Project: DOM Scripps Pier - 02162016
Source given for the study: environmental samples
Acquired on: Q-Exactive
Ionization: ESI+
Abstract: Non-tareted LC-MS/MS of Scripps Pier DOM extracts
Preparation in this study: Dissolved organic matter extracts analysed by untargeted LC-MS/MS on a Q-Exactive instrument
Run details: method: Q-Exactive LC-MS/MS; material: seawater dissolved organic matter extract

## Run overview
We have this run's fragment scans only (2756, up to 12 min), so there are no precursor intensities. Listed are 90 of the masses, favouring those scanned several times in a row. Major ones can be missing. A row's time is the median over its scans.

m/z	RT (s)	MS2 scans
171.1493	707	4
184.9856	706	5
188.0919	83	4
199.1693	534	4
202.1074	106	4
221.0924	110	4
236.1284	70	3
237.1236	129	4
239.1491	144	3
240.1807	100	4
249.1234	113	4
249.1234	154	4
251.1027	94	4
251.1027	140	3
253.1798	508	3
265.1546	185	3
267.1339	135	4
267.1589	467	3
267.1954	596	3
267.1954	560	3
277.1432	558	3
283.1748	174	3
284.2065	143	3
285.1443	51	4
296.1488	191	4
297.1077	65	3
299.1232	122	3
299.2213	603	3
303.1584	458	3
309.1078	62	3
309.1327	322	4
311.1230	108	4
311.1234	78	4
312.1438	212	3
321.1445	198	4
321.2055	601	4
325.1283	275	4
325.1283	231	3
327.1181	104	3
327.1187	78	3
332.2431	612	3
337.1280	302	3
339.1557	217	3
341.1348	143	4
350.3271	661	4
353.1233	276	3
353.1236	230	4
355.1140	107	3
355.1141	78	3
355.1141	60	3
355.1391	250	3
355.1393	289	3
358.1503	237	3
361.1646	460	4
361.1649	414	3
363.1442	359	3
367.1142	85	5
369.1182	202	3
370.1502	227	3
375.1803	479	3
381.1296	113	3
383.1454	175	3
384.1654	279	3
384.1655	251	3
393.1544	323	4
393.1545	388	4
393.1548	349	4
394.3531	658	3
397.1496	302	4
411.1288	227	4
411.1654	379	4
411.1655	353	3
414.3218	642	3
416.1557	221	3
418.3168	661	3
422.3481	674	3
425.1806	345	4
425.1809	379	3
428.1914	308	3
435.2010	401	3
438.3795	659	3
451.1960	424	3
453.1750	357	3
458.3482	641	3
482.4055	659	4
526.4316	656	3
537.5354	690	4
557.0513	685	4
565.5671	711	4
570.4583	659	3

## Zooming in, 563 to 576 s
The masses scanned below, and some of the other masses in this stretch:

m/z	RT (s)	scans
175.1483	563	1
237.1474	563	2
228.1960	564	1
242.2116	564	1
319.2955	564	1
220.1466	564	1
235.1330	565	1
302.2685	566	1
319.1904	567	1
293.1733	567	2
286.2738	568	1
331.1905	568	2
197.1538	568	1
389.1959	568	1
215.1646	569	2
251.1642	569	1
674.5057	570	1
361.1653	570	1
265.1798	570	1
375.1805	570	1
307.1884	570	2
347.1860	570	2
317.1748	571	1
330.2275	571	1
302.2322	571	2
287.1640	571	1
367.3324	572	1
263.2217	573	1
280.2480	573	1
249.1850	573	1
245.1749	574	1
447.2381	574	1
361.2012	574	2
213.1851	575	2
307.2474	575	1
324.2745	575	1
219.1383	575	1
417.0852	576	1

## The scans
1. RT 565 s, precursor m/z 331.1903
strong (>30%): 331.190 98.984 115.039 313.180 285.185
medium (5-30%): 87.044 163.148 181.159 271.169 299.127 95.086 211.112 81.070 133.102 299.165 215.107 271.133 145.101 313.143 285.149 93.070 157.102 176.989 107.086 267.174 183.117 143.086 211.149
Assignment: Composition C20H27O4+; not identified further. (p = 0.99)

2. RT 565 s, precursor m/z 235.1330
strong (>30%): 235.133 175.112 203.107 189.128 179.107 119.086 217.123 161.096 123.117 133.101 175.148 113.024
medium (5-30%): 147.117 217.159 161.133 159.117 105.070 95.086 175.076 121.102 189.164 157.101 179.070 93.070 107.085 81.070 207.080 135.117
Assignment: Composition C14H19O3+; not identified further. (p = 1.00)

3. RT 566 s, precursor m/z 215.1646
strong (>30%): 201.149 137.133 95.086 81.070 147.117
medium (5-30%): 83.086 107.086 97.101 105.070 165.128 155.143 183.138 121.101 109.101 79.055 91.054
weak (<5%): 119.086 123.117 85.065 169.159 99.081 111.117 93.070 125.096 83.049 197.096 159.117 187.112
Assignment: Likely formula C12H22O3 ([M+H]+, ion C12H23O3+). (p = 1.00)

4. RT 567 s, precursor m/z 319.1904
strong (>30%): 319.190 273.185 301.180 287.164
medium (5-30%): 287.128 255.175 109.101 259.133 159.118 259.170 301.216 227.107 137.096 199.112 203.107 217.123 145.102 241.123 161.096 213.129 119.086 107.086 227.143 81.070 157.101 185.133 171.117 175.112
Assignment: Composition C19H27O4+; not identified further. (p = 1.00)

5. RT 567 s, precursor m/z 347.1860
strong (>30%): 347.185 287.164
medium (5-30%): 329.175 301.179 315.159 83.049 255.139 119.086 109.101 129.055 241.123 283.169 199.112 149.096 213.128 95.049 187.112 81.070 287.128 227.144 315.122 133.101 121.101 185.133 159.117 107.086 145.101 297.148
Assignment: Composition C20H27O5+; not identified further. (p = 1.00)

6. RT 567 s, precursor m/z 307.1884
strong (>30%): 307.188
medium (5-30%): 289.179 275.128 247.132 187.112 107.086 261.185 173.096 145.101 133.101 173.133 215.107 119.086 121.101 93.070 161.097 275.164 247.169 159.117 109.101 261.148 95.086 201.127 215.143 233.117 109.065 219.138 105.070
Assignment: Likely formula C16H28O4 ([M+Na]+, ion C16H28NaO4+). This ion alone may not settle the call. (p = 0.72)

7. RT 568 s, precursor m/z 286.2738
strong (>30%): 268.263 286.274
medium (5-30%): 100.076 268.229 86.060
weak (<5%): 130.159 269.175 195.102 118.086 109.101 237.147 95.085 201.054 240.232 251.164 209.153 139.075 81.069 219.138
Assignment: Likely formula C17H35NO2 ([M+H]+, ion C17H36NO2+). (p = 0.87)

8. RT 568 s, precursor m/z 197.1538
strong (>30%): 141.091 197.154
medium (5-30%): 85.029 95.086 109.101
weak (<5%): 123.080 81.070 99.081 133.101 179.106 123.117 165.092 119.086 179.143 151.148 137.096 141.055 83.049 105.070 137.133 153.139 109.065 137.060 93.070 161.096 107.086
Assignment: Composition C12H21O2+; not identified further. (p = 1.00)

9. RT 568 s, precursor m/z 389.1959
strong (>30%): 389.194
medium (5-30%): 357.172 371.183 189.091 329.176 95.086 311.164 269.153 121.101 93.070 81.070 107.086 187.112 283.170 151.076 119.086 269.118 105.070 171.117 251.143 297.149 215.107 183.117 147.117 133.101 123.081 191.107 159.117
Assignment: Composition C22H29O6+; not identified further. (p = 1.00).
Candidates for C22H28O6 [M+H]+, with the chance of each: Quassin, COC1=CC(C)C2CC3OC(=O)CC4C(C)=C(OC)C(=O)C(C2(C)C1=O)C34C, p=0.45 | COC(=O)C1=CCCC2C3(C)CC(c4ccoc4)OC(=O)C3CC(OC)C12C, p=0.11 | none of these, p=0.44

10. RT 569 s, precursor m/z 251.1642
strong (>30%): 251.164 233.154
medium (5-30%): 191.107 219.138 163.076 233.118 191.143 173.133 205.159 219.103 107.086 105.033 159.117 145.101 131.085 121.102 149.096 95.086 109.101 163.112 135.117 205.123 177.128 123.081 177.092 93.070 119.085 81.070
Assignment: Composition C15H23O3+; not identified further. (p = 1.00)

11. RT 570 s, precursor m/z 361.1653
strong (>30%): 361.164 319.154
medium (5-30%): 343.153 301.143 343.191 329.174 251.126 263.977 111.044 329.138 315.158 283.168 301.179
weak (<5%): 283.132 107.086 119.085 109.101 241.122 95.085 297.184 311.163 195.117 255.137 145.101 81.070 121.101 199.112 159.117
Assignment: Composition C20H25O6+; not identified further. (p = 1.00)

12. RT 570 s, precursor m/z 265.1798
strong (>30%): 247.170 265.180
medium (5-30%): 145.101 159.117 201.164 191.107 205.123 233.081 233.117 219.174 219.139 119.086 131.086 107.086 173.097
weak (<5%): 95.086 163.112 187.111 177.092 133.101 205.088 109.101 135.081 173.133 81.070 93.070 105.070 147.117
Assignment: Likely formula C16H24O3 ([M+H]+, ion C16H25O3+). (p = 0.88)

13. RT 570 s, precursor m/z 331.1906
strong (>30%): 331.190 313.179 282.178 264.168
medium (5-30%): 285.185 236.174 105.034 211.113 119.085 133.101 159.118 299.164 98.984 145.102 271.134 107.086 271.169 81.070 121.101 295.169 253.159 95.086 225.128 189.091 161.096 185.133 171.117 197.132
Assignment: Composition C20H27O4+; not identified further. (p = 0.99)

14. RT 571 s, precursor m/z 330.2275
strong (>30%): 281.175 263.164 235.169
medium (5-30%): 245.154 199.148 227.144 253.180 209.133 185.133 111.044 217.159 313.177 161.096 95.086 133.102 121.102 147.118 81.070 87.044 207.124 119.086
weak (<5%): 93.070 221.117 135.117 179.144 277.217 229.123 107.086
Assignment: Likely formula C17H28O5 ([M+NH4]+, ion C17H32NO5+). (p = 0.97)

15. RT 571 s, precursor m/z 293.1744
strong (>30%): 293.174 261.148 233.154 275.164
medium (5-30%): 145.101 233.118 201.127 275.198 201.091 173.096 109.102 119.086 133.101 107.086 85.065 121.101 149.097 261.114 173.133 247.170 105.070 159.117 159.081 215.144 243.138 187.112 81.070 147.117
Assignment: Composition C17H25O4+; not identified further. (p = 1.00)

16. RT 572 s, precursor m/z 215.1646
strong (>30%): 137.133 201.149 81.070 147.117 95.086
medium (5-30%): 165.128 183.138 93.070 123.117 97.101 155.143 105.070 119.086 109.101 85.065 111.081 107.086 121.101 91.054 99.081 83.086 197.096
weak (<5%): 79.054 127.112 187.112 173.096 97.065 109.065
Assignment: Likely formula C12H22O3 ([M+H]+, ion C12H23O3+). (p = 0.99)

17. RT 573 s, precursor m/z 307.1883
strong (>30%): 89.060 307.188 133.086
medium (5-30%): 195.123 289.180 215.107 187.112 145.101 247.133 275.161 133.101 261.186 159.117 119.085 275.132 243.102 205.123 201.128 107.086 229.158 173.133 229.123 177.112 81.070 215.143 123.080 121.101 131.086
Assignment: Composition C16H28NaO4+; not identified further. This ion alone may not settle the call. (p = 0.98)

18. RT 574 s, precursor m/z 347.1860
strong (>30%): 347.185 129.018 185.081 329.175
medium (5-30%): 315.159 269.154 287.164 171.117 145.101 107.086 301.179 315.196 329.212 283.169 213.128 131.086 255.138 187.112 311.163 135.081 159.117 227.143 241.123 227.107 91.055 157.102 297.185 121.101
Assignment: Composition C20H27O5+; not identified further. (p = 1.00)

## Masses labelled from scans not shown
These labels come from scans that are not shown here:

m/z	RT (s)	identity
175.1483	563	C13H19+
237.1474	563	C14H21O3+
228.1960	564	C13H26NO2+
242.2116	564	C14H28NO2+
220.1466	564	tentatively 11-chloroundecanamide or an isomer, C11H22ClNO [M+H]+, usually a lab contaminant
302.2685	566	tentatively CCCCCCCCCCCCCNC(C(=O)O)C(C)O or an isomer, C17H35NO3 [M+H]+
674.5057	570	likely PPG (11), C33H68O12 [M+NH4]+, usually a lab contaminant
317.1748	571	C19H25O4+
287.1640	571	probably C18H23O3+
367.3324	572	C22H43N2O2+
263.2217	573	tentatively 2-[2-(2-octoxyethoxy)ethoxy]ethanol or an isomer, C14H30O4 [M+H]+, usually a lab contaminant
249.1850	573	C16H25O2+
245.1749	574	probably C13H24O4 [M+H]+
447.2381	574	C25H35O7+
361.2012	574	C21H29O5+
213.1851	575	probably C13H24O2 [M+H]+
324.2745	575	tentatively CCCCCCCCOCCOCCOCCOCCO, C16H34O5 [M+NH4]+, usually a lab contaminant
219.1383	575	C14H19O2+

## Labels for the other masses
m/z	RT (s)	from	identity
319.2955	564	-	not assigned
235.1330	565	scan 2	C14H19O3+
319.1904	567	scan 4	C19H27O4+
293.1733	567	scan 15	C17H25O4+
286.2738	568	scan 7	probably C17H35NO2 [M+H]+
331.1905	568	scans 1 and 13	C20H27O4+
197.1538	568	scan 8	C12H21O2+
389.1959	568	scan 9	C22H29O6+
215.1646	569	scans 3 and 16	probably C12H22O3 [M+H]+
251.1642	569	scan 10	C15H23O3+
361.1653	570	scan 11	C20H25O6+
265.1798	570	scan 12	probably C16H24O3 [M+H]+
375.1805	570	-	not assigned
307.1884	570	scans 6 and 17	probably C16H28O4 [M+Na]+
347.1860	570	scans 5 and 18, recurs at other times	C20H27O5+ (perhaps background, or a peak's tail)
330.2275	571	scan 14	probably C17H28O5 [M+NH4]+
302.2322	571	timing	probably [M+NH4]+ of the molecule that gives 307.1884 (C16H28O4)
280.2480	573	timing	probably [M+NH4]+ of the molecule that gives 263.2217 (tentatively 2-[2-(2-octoxyethoxy)ethoxy]ethanol or an isomer), usually a lab contaminant
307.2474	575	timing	probably [M+H]+ of the molecule that gives 324.2745 (tentatively CCCCCCCCOCCOCCOCCOCCO), usually a lab contaminant
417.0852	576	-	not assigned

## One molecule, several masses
- At 570 s, 2 masses probably come from one molecule, C16H28O4: 307.1884 [M+Na]+ and 302.2322 [M+NH4]+.
- At 573 s, 2 masses probably come from one molecule, tentatively 2-[2-(2-octoxyethoxy)ethoxy]ethanol or an isomer (C14H30O4), usually a lab contaminant: 263.2217 [M+H]+ and 280.2480 [M+NH4]+.
- At 575 s, 2 masses probably come from one molecule, tentatively CCCCCCCCOCCOCCOCCOCCO (C16H34O5), usually a lab contaminant: 324.2745 [M+NH4]+ and 307.2474 [M+H]+.